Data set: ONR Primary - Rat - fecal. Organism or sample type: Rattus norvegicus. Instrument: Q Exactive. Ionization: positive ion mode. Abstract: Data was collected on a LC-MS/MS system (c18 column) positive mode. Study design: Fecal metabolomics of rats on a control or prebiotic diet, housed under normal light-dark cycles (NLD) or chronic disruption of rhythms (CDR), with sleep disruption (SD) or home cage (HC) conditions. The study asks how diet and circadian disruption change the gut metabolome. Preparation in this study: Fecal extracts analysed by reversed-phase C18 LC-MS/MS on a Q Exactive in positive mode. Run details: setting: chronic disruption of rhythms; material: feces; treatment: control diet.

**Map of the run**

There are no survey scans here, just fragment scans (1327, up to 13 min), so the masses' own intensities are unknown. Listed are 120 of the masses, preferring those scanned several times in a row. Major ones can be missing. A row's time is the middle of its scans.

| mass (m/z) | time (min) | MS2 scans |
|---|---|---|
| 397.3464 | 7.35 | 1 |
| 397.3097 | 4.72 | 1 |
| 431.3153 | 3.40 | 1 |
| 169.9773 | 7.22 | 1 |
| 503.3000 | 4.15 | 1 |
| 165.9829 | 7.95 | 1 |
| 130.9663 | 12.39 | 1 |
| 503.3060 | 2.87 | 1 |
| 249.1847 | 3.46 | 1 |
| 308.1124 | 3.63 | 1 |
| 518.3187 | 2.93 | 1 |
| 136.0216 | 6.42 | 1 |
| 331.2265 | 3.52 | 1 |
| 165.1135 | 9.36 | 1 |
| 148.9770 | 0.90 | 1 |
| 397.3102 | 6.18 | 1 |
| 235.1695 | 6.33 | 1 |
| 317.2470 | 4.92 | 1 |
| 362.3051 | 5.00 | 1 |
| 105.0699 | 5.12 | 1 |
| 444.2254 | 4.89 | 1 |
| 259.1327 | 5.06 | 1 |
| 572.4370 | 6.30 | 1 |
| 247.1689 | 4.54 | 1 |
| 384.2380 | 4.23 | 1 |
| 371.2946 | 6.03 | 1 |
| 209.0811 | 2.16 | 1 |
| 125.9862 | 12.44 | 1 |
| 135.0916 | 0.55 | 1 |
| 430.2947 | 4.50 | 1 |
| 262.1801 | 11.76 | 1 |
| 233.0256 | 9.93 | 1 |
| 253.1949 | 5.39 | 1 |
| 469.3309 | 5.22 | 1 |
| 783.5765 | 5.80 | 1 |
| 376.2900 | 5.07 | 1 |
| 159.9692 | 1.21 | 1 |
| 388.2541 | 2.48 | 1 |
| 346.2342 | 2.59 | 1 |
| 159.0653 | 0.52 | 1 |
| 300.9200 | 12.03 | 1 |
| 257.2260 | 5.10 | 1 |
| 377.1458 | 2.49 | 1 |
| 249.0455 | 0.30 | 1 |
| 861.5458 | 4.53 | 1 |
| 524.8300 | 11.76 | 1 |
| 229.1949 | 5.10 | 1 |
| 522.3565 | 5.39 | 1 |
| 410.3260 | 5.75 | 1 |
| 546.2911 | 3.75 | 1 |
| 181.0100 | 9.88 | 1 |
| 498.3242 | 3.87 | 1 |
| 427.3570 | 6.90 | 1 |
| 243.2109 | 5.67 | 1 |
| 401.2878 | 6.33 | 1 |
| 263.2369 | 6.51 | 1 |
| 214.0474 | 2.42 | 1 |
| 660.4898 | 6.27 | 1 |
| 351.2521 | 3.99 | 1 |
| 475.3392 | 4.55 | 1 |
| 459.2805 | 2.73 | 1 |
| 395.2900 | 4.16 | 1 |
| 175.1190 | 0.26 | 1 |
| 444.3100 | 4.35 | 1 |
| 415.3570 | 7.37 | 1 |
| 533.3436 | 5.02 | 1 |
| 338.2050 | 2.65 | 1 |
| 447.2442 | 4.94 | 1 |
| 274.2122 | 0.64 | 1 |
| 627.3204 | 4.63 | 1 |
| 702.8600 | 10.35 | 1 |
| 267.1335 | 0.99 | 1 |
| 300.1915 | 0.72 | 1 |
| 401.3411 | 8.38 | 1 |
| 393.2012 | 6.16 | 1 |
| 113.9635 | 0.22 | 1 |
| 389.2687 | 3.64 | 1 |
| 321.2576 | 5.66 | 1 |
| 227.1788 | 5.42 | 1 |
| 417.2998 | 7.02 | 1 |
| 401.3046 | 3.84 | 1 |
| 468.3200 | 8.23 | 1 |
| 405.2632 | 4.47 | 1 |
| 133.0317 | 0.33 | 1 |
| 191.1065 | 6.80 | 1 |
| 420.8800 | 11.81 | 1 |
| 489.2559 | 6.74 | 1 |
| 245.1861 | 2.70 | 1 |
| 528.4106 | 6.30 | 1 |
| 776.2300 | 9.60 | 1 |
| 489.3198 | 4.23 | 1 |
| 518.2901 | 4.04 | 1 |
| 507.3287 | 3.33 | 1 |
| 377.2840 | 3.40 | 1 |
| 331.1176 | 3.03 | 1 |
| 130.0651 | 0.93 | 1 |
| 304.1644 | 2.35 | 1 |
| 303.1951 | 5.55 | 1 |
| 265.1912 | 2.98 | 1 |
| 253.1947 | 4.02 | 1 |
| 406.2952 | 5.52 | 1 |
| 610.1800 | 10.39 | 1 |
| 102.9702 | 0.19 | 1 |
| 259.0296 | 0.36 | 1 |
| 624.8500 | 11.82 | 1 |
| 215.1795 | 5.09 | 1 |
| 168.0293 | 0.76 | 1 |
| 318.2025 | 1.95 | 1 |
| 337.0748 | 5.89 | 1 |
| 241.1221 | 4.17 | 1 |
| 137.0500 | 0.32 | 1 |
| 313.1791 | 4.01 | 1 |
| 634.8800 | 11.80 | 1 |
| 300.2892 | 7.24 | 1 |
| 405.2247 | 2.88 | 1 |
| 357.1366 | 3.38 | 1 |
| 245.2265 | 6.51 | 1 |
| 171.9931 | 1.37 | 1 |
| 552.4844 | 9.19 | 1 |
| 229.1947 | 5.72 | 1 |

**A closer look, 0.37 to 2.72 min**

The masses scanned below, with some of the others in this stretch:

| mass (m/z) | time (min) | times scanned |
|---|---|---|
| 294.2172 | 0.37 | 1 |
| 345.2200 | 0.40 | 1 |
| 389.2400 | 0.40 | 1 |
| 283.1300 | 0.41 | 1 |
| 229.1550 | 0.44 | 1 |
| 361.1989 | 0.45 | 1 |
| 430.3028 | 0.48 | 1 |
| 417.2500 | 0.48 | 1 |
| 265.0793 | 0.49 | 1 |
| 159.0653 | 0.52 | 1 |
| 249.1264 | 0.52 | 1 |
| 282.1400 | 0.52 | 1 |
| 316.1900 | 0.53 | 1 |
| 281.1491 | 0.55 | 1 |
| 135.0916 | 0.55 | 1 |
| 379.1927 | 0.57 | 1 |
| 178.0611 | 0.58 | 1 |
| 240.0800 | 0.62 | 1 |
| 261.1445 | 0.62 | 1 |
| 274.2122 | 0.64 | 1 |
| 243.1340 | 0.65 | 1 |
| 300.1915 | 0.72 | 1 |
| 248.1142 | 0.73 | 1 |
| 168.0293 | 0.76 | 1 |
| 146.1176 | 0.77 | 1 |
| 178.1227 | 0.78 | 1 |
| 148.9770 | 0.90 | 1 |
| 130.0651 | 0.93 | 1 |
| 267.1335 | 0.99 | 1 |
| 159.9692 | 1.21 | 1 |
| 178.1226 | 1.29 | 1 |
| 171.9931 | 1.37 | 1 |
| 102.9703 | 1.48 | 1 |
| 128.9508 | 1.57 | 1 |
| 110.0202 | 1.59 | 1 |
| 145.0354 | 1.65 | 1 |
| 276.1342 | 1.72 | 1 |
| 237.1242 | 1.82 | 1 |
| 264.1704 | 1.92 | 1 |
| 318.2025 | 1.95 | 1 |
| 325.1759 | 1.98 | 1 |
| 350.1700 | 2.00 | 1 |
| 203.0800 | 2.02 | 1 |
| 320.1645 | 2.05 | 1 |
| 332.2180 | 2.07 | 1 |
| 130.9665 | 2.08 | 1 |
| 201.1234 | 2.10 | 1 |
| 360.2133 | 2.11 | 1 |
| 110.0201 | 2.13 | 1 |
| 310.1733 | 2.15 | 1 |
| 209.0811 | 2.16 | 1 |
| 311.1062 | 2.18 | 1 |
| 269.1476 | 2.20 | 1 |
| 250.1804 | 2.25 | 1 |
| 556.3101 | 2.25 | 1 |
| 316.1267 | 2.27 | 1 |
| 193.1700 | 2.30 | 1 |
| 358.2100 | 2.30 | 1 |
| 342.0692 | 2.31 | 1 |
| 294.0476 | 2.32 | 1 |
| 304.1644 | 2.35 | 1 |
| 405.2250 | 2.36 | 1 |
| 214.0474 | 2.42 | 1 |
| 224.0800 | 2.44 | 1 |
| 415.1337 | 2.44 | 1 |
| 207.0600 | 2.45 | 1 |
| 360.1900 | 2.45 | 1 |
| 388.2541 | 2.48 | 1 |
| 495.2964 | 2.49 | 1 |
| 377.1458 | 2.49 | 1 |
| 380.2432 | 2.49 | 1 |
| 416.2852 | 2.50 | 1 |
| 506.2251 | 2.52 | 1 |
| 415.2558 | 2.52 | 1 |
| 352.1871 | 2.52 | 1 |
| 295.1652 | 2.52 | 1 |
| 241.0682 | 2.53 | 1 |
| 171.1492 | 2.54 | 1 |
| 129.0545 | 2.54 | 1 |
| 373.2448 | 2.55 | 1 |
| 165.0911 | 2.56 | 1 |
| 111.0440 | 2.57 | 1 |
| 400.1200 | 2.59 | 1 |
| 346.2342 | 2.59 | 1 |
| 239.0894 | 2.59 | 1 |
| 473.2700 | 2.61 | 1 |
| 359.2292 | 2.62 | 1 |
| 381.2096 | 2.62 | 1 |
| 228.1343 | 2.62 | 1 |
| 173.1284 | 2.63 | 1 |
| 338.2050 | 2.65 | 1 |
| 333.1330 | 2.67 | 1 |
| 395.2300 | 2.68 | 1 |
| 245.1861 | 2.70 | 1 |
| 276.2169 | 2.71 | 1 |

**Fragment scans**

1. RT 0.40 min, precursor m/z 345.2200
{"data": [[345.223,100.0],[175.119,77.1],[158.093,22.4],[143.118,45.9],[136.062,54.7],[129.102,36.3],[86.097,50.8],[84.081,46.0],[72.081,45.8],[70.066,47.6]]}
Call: Small ions: 143.118 C7H15N2O+, 136.062 C5H6N5+, 129.102 C6H13N2O+, 86.097 C5H12N+, 84.081 C5H10N+, 72.081 C4H10N+, 70.066 C4H8N+. Possible markers: 136.062 (protonated adenine), 86.097 (leucine or isoleucine immonium), 84.081 (lysine or pipecolate immonium).

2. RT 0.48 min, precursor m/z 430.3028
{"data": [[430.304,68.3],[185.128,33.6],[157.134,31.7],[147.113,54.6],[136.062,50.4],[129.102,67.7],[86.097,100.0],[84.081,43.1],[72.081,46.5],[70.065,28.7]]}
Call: [M+H]+ of C20H39N5O5; a weak lead is CCC(C)C(N)C(=O)NC(C(=O)NC(C)C(=O)NC(CCCCN)C(=O)O)C(C)C or something close to it. Estimated probability 0.52. Class: Polypeptides.
Assigned peaks:
430.304: C20H40N5O5+ (precursor)
185.128: C9H17N2O2+
157.134: C8H17N2O+
147.113: C6H15N2O2+
136.062: C5H6N5+
129.102: C6H13N2O+
86.097: C5H12N+
84.081: C5H10N+
72.081: C4H10N+
70.065: C4H8N+

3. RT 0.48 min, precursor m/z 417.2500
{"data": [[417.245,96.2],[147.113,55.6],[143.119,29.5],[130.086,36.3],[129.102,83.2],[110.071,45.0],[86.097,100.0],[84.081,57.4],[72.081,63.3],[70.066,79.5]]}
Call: Small ions: 147.113 C6H15N2O2+, 143.119 C7H15N2O+, 129.102 C6H13N2O+, 110.071 C5H8N3+, 86.097 C5H12N+, 84.081 C5H10N+, 72.081 C4H10N+, 70.066 C4H8N+. Possible markers: 110.071 (histidine immonium), 86.097 (leucine or isoleucine immonium), 84.081 (lysine or pipecolate immonium). Ranked ion formulas (unconfirmed): C22H33N4O4+, score 0.13.

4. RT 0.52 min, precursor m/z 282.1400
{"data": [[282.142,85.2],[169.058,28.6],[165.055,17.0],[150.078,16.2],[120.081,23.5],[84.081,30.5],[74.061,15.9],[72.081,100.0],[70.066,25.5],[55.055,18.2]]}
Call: Small ions: 150.078 C6H8N5+, 74.061 C3H8NO+, 72.081 C4H10N+, 70.066 C4H8N+, 55.055 C4H7+. Possible markers: 70.066 (proline immonium).

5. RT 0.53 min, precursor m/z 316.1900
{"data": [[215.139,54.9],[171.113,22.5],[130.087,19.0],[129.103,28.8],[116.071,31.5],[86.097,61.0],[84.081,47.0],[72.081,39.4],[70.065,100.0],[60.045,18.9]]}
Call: Small ions: 130.087 C6H12NO2+, 129.103 C6H13N2O+, 116.071 C5H10NO2+, 86.097 C5H12N+, 84.081 C5H10N+, 72.081 C4H10N+, 70.065 C4H8N+, 60.045 C2H6NO+. Possible markers: 86.097 (leucine or isoleucine immonium), 84.081 (lysine or pipecolate immonium), 70.065 (proline immonium).

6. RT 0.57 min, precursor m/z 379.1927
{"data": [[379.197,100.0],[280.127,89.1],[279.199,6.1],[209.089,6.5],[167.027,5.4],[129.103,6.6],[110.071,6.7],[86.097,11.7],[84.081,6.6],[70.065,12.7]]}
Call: Small ions: 129.103 C6H13N2O+, 110.071 C5H8N3+, 86.097 C5H12N+, 84.081 C5H10N+, 70.065 C4H8N+.

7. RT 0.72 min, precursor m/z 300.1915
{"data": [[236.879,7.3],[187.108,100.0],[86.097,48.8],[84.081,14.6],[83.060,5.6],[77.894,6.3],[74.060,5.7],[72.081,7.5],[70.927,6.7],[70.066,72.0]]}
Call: Likely formula C14H25N3O4 ([M+H]+, ion C14H26N3O4+). Estimated probability 0.97.
Ranked candidates for C14H25N3O4 [M+H]+:
Ile-Pro-Ala, CCC(C)C(N)C(=O)N1CCCC1C(=O)NC(C)C(=O)O (16%)
Leu-Pro-Ala, CC(C)CC(N)C(=O)N1CCCC1C(=O)NC(C)C(=O)O (11%)
not listed (73%)
Assigned peaks:
187.108: C8H15N2O3+
86.097: C5H12N+
84.081: C5H10N+
83.060: C4H7N2+
74.060: C3H8NO+
72.081: C4H10N+
70.066: C4H8N+

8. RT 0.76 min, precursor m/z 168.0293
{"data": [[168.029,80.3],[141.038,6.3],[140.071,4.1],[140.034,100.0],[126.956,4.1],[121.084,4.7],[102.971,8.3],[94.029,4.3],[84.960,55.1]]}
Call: [M+H]+ of C7H5NO4; a weak lead is 2,6-Pyridinedicarboxylic acid, O=C(O)c1cccc(C(=O)O)n1 or something close to it. Estimated probability 0.54. Class: Pyridines and derivatives.
Ranked candidates for C7H5NO4 [M+H]+:
2,6-Pyridinedicarboxylic acid, O=C(O)c1cccc(C(=O)O)n1 (49%)
Lutidinic acid, O=C(O)c1ccnc(C(=O)O)c1 (6%)
6-formyl-4-oxo-1H-pyridine-2-carboxylic acid, O=Cc1cc(=O)cc(C(=O)O)[nH]1 (3%)
6-formyl-5-hydroxypyridine-2-carboxylic acid, O=Cc1nc(C(=O)O)ccc1O (3%)
not listed (39%)
Assigned peaks:
168.029: C7H6NO4+ (precursor)
140.034: C6H6NO3+ (loss of CO)
94.029: C5H4NO+ (loss of C2H2O3)

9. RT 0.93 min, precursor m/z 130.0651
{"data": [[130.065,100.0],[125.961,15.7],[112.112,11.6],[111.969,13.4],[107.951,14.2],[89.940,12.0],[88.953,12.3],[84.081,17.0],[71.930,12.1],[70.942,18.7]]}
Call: Tentative composition C9H8N+. Possibly formed in the source. Some main peaks are unassigned, so the spectrum may be mixed.

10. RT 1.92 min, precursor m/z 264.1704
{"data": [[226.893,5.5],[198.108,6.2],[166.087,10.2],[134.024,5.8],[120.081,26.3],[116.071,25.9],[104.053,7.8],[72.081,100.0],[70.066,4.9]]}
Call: Tentative composition C14H22N3O2+. Estimated probability 0.70. Class: Carboxylic acids and derivatives.
Assigned peaks:
166.087: C9H12NO2+ (loss of C5H10N2)
134.024: C7H4NO2+
120.081: C8H10N+
116.071: C5H10NO2+
72.081: C4H10N+
70.066: C4H8N+

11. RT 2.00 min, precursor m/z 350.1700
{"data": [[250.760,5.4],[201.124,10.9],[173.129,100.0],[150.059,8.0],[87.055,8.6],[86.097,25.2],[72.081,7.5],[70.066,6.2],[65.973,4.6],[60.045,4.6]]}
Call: Small ions: 173.129 C8H17N2O2+, 87.055 C3H7N2O+, 86.097 C5H12N+, 72.081 C4H10N+, 70.066 C4H8N+. Possible markers: 86.097 (leucine or isoleucine immonium). Ranked ion formulas (unconfirmed): C17H24N3O5+, score 0.17.

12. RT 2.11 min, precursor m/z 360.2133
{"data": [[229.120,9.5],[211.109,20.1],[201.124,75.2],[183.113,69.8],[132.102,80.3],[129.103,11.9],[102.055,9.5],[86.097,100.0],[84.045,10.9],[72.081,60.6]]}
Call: [M+H]+ of C16H29N3O6; a weak lead is Glu-Val-Leu, CC(C)CC(NC(=O)C(NC(=O)C(N)CCC(=O)O)C(C)C)C(=O)O or something close to it. Estimated probability 0.52.
Ranked candidates for C16H29N3O6 [M+H]+:
Glu-Val-Leu, CC(C)CC(NC(=O)C(NC(=O)C(N)CCC(=O)O)C(C)C)C(=O)O (36%)
Glu-Val-Ile, CCC(C)C(NC(=O)C(NC(=O)C(N)CCC(=O)O)C(C)C)C(=O)O (5%)
not listed (59%)
Assigned peaks:
201.124: C9H17N2O3+
183.113: C9H15N2O2+
132.102: C6H14NO2+
129.103: C6H13N2O+
102.055: C4H8NO2+
86.097: C5H12N+
84.045: C4H6NO+
72.081: C4H10N+

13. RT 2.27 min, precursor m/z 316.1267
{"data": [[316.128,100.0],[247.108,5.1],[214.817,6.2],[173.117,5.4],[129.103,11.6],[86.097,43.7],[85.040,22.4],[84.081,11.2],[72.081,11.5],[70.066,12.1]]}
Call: Tentative composition C14H19N3NaO4+. The call may need more than this one scan. Estimated probability 0.66.
Ranked candidates for C14H19N3O4 [M+Na]+:
Phe-Gln, NC(=O)CCC(NC(=O)C(N)Cc1ccccc1)C(=O)O (56%)
not listed (44%)
Assigned peaks:
316.128: C14H19N3NaO4+ (precursor)
247.108: C13H15N2O3+ (loss of CH4NNaO)
173.117: C9H17O3+
129.103: C6H13N2O+
86.097: C5H12N+
85.040: C3H5N2O+
84.081: C5H10N+
72.081: C4H10N+
70.066: C4H8N+

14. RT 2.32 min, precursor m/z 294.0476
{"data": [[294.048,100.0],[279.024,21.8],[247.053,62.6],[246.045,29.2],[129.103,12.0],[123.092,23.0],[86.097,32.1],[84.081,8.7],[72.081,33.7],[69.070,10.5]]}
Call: Tentative composition C11H12N5OS2+. A better scan would help confirm this.

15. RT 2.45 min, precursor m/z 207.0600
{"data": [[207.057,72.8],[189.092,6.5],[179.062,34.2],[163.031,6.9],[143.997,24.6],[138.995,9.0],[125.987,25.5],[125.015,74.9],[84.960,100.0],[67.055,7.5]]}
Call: Probably not a sample metabolite as such: calcium adduct ion, CaC6H17NO2S+. Estimated probability 0.65.

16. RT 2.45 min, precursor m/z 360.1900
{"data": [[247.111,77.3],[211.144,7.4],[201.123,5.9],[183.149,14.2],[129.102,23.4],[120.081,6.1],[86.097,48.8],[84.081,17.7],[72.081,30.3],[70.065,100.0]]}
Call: Small ions: 129.102 C6H13N2O+, 120.081 C8H10N+, 86.097 C5H12N+, 84.081 C5H10N+, 72.081 C4H10N+, 70.065 C4H8N+. Possible markers: 86.097 (leucine or isoleucine immonium), 84.081 (lysine or pipecolate immonium), 70.065 (proline immonium). Ranked ion formulas (unconfirmed): C19H26N3O4+, score 0.11.

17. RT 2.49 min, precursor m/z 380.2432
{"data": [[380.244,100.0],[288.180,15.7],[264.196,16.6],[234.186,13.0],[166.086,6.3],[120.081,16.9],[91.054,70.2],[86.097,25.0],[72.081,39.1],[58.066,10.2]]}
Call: Tentative composition C21H34NO5+. A better scan would help confirm this. Estimated probability 0.73.
Assigned peaks:
380.244: C21H34NO5+ (precursor)
288.180: C14H26NO5+ (loss of C7H8)
264.196: C16H26NO2+
234.186: C15H24NO+
166.086: C9H12NO2+
120.081: C8H10N+
91.054: C7H7+
86.097: C5H12N+
72.081: C4H10N+
58.066: C3H8N+

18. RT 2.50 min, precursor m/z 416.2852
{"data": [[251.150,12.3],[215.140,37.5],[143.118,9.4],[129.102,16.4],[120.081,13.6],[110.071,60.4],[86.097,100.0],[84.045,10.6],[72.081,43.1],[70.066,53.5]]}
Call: Tentative composition C18H42NO9+. Estimated probability 0.82. Class: Organooxygen compounds. A better scan would help confirm this.

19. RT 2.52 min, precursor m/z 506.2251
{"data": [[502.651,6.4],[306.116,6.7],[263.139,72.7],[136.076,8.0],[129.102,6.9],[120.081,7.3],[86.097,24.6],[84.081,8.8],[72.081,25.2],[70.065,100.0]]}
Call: Small ions: 136.076 C8H10NO+, 120.081 C8H10N+, 86.097 C5H12N+, 84.081 C5H10N+, 72.081 C4H10N+, 70.065 C4H8N+. Possible markers: 86.097 (leucine or isoleucine immonium), 70.065 (proline immonium).

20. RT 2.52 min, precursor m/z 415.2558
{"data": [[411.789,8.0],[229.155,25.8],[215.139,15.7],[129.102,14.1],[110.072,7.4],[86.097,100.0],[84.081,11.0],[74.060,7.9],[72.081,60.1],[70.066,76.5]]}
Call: Likely formula C19H34N4O6 ([M+H]+, ion C19H35N4O6+). Estimated probability 0.90.
Ranked candidates for C19H34N4O6 [M+H]+:
CCC(C)C(NC(=O)C1CCCN1C(=O)C(NC(=O)C(N)CO)C(C)C)C(=O)O (11%)
not listed (89%)
Assigned peaks:
229.155: C11H21N2O3+
215.139: C10H19N2O3+
129.102: C6H13N2O+
110.072: C5H8N3+
86.097: C5H12N+
84.081: C5H10N+
74.060: C3H8NO+
72.081: C4H10N+
70.066: C4H8N+

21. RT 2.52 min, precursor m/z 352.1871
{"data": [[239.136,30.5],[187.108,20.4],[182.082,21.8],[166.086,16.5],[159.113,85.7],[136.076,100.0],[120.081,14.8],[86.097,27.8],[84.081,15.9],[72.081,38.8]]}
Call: [M+H]+ of C17H25N3O5; a weak lead is Val-Ser-Phe, CC(C)C(N)C(=O)NC(CO)C(=O)NC(Cc1ccccc1)C(=O)O or something close to it. Estimated probability 0.67. Class: Polypeptides.
Assigned peaks:
187.108: C8H15N2O3+
182.082: C9H12NO3+
166.086: C9H12NO2+
159.113: C7H15N2O2+
136.076: C8H10NO+
120.081: C8H10N+
86.097: C5H12N+
84.081: C5H10N+
72.081: C4H10N+

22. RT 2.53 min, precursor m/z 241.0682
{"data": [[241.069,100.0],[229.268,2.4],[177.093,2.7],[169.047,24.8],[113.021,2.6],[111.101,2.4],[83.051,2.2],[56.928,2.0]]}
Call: Tentative composition C9H14NaO6+. A better scan would help confirm this. Estimated probability 0.84.
Ranked candidates for C9H14O6 [M+Na]+:
triacetin, CC(=O)OCC(COC(C)=O)OC(C)=O (13%)
not listed (87%)
Assigned peaks:
241.069: C9H14NaO6+ (precursor)
169.047: C6H10NaO4+ (loss of C3H4O2)
113.021: C3H6NaO3+

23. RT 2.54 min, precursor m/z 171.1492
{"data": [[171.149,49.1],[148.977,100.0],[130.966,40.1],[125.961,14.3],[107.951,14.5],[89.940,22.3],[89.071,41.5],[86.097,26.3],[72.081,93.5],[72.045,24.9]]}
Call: Tentative composition C9H19N2O+.

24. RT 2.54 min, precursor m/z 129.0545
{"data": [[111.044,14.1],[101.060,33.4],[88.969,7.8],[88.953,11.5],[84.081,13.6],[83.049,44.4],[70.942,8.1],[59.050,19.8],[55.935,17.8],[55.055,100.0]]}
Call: Mass differences fit H2O to 111.044, CO to 101.060, CH2O2 to 83.049, C2H2O3 to 55.055. Small ions: 111.044 C6H7O2+, 101.060 C5H9O2+, 83.049 C5H7O+, 59.050 C3H7O+, 55.055 C4H7+.

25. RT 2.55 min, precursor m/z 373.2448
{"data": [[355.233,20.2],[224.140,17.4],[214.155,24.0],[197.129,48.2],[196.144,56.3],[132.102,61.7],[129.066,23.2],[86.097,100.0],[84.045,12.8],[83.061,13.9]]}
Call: Likely formula C17H32N4O5 ([M+H]+, ion C17H33N4O5+). Estimated probability 0.99.
Ranked candidates for C17H32N4O5 [M+H]+:
Gln-Ile-Leu, CCC(C)C(NC(=O)C(N)CCC(N)=O)C(=O)NC(CC(C)C)C(=O)O (8%)
Gln-Leu-Ile, CCC(C)C(NC(=O)C(CC(C)C)NC(=O)C(N)CCC(N)=O)C(=O)O (5%)
Gln-Leu-Leu, CC(C)CC(NC(=O)C(CC(C)C)NC(=O)C(N)CCC(N)=O)C(=O)O (5%)
not listed (82%)
Assigned peaks:
224.140: C11H18N3O2+
214.155: C10H20N3O2+
197.129: C10H17N2O2+
196.144: C10H18N3O+
132.102: C6H14NO2+
129.066: C5H9N2O2+
86.097: C5H12N+
84.045: C4H6NO+
83.061: C4H7N2+

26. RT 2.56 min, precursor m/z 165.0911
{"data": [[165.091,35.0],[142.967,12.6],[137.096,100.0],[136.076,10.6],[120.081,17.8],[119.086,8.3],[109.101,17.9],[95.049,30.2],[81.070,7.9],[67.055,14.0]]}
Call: Mass differences fit CO to 137.096. Ranked ion formulas (unconfirmed): C10H13O2+, score 0.86. Under C10H13O2+: fragment formulas: 137.096 C9H13O+, 119.086 C9H11+, 109.101 C8H13+, 95.049 C6H7O+, 81.070 C6H9+, 67.055 C5H7+.

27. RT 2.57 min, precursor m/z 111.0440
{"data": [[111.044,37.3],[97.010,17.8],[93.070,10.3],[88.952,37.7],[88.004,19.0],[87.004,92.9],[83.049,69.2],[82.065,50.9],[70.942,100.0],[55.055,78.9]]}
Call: The ion is C6H7O2+. A better scan would help confirm this. Some main peaks are unassigned, so the spectrum may be mixed.

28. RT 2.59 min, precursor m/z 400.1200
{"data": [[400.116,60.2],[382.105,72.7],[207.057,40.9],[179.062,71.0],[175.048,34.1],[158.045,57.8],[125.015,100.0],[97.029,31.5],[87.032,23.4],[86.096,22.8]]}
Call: Small ions: 97.029 C5H5O2+, 86.096 C5H12N+. Possible markers: 86.096 (leucine or isoleucine immonium).

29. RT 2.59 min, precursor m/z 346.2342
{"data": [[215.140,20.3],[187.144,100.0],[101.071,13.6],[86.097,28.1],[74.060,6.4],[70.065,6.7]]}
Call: Likely formula C16H31N3O5 ([M+H]+, ion C16H32N3O5+). Estimated probability 0.97. Class: Polypeptides.
Ranked candidates for C16H31N3O5 [M+H]+:
Thr-Ile-Ile, CCC(C)C(NC(=O)C(NC(=O)C(N)C(C)O)C(C)CC)C(=O)O (13%)
Thr-Ile-Leu, CCC(C)C(NC(=O)C(N)C(C)O)C(=O)NC(CC(C)C)C(=O)O (7%)
Thr-Leu-Ile, CCC(C)C(NC(=O)C(CC(C)C)NC(=O)C(N)C(C)O)C(=O)O (5%)
not listed (75%)
Assigned peaks:
215.140: C10H19N2O3+
187.144: C9H19N2O2+
101.071: C4H9N2O+
86.097: C5H12N+
74.060: C3H8NO+
70.065: C4H8N+

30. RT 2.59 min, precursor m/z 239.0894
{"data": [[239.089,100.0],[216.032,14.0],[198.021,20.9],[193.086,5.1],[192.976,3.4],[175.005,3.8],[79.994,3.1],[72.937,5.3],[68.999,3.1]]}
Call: Tentative composition C10H16NaO5+. Another ion of the same compound would help confirm this.

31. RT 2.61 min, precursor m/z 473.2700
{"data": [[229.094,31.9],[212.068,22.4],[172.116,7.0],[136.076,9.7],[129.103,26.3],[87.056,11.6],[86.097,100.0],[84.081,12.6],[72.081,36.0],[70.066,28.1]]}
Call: Tentative composition C20H37N6O7+. Estimated probability 0.86.
Assigned peaks:
229.094: C8H13N4O4+
136.076: C8H10NO+
129.103: C6H13N2O+
87.056: C3H7N2O+
86.097: C5H12N+
84.081: C5H10N+
72.081: C4H10N+
70.066: C4H8N+

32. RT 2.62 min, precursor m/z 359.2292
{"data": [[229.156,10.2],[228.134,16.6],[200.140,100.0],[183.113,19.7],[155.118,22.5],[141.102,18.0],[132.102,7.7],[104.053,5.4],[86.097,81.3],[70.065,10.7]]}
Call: [M+H]+ of C16H30N4O5; a weak lead is Asn-Leu-Ile, CCC(C)C(NC(=O)C(CC(C)C)NC(=O)C(N)CC(N)=O)C(=O)O or something close to it. Estimated probability 0.52. Class: Polypeptides.
Assigned peaks:
229.156: C11H21N2O3+
228.134: C10H18N3O3+
200.140: C9H18N3O2+
183.113: C9H15N2O2+
155.118: C8H15N2O+
141.102: C7H13N2O+
132.102: C6H14NO2+
86.097: C5H12N+
70.065: C4H8N+

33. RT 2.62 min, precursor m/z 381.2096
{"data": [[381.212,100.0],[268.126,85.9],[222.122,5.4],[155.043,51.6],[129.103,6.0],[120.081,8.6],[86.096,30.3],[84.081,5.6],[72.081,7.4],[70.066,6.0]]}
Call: Likely formula C16H30N4O5 ([M+Na]+, ion C16H30N4NaO5+). Estimated probability 0.71.
Assigned peaks:
381.212: C16H30N4NaO5+ (precursor)
268.126: C10H19N3NaO4+
222.122: C9H17N3NaO2+
155.043: C4H8N2NaO3+
129.103: C6H13N2O+
120.081: C8H10N+
86.096: C5H12N+
84.081: C5H10N+
72.081: C4H10N+
70.066: C4H8N+

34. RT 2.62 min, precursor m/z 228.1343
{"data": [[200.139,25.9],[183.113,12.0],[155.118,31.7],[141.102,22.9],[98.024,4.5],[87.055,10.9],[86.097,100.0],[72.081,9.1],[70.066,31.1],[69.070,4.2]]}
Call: Tentative composition C10H18N3O3+. The call may need more than this one scan. Estimated probability 0.83.
Assigned peaks:
200.139: C9H18N3O2+ (loss of CO)
183.113: C9H15N2O2+ (loss of CH3NO)
155.118: C8H15N2O+ (loss of C2H3NO2)
141.102: C7H13N2O+ (loss of C3H5NO2)
98.024: C4H4NO2+
87.055: C3H7N2O+
86.097: C5H12N+
72.081: C4H10N+
70.066: C4H8N+
69.070: C5H9+

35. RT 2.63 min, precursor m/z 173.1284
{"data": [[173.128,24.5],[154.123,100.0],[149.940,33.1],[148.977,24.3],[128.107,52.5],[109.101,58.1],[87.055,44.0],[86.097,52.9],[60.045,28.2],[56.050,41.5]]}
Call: The ion is C8H17N2O2+.

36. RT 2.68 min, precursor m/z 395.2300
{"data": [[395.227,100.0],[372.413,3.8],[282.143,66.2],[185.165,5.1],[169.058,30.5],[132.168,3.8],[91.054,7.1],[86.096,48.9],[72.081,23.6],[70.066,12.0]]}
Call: Small ions: 91.054 C7H7+, 86.096 C5H12N+, 72.081 C4H10N+, 70.066 C4H8N+. Possible markers: 86.096 (leucine or isoleucine immonium), 70.066 (proline immonium).

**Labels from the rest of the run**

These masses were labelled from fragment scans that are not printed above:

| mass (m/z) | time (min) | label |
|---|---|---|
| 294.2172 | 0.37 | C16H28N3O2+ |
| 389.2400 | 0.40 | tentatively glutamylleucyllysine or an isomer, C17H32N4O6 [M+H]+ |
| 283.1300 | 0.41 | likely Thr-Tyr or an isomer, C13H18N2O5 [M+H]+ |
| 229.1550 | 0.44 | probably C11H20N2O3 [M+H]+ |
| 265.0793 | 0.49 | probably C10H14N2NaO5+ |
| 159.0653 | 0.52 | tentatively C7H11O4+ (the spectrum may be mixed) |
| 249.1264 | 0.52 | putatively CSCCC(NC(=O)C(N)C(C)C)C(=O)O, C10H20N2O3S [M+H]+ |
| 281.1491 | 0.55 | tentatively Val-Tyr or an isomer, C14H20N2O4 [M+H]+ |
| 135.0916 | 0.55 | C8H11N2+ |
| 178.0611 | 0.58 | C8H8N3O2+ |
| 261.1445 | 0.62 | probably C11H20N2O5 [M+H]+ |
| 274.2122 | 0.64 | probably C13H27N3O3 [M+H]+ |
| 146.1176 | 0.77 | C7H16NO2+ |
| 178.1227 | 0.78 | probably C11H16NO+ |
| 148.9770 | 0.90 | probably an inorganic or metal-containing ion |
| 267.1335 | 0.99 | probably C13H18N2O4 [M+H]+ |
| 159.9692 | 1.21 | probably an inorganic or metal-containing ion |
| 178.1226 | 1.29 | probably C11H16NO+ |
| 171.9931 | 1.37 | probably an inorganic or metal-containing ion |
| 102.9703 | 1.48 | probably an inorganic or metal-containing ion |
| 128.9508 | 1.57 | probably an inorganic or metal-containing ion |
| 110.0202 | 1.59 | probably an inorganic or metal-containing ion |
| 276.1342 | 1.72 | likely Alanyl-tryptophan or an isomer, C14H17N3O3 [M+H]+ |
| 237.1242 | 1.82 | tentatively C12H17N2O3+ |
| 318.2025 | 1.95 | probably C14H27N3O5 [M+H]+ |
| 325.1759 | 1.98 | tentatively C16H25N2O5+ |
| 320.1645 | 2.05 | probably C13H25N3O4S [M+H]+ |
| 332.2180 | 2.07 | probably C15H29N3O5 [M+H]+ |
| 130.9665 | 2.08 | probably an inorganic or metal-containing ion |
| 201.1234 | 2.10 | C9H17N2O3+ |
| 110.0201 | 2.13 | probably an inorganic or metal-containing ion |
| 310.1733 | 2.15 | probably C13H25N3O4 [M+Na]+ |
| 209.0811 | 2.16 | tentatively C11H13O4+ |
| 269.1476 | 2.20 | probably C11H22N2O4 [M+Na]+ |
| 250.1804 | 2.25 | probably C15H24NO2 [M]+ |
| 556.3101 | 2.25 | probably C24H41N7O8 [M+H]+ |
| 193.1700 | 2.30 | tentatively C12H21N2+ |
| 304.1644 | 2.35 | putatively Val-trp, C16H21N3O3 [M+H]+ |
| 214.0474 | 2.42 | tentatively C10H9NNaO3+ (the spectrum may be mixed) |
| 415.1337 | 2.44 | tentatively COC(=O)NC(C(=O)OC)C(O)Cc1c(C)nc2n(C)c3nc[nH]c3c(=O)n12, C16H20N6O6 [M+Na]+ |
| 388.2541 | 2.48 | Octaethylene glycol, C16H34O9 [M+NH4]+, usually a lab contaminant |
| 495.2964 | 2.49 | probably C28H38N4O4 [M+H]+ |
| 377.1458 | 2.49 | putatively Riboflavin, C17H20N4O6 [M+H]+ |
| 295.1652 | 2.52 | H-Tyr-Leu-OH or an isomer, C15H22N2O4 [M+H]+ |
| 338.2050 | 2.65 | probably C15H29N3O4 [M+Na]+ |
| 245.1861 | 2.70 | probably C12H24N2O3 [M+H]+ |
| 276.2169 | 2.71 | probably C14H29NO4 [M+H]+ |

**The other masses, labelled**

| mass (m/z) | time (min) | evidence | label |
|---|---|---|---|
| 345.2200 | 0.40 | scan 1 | unknown |
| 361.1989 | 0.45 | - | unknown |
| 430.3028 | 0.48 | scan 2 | tentatively CCC(C)C(N)C(=O)NC(C(=O)NC(C)C(=O)NC(CCCCN)C(=O)O)C(C)C or an isomer, C20H39N5O5 [M+H]+ |
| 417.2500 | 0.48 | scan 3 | unknown |
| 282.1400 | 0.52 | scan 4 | unknown |
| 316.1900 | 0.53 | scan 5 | unknown |
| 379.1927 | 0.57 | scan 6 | unknown |
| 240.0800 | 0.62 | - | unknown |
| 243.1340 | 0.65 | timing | probably [M+H-H2O]+ of the molecule that gives 261.1445 (C11H20N2O5) |
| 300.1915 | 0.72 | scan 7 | probably C14H25N3O4 [M+H]+ |
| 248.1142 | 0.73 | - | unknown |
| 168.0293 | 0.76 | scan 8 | tentatively 2,6-Pyridinedicarboxylic acid or an isomer, C7H5NO4 [M+H]+ |
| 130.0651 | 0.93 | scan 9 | tentatively C9H8N+ (the spectrum may be mixed) |
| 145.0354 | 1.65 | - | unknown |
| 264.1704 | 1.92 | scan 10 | tentatively C14H22N3O2+ |
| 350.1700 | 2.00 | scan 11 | unknown |
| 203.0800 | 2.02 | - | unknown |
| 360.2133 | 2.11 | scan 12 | tentatively Glu-Val-Leu or an isomer, C16H29N3O6 [M+H]+ |
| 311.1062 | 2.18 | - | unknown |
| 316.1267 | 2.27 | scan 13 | tentatively C14H19N3NaO4+ |
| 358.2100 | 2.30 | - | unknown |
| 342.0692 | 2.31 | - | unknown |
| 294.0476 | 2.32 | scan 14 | tentatively C11H12N5OS2+ |
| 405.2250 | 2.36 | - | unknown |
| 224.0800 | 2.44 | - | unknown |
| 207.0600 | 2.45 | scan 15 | probably a calcium adduct ion |
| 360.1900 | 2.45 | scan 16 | unknown |
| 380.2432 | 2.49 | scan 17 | tentatively C21H34NO5+ |
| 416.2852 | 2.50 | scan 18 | tentatively C18H42NO9+ |
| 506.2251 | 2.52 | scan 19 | unknown |
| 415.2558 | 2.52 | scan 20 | probably C19H34N4O6 [M+H]+ |
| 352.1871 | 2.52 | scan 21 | tentatively Val-Ser-Phe or an isomer, C17H25N3O5 [M+H]+ |
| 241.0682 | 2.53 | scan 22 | tentatively C9H14NaO6+ |
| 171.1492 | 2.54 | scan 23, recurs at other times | tentatively C9H19N2O+ (perhaps background, or a peak's tail) |
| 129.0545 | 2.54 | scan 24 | unknown |
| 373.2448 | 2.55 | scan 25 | probably C17H32N4O5 [M+H]+ |
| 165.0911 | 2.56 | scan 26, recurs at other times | unknown (perhaps background, or a peak's tail) |
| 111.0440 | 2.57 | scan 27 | probably C6H7O2+ (the spectrum may be mixed) |
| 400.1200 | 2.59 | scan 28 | unknown |
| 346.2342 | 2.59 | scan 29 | probably C16H31N3O5 [M+H]+ |
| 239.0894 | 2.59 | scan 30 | tentatively C10H16NaO5+ |
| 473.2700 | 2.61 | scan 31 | tentatively C20H37N6O7+ |
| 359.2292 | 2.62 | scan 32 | tentatively Asn-Leu-Ile or an isomer, C16H30N4O5 [M+H]+ |
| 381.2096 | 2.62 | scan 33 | probably C16H30N4O5 [M+Na]+ |
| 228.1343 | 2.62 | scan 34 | tentatively C10H18N3O3+ |
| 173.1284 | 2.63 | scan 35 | probably C8H17N2O2+ |
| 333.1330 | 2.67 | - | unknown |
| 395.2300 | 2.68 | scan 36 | unknown |

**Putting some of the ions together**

- At 0.62 min, 2 masses probably come from one molecule, C11H20N2O5: 261.1445 [M+H]+ and 243.1340 [M+H-H2O]+.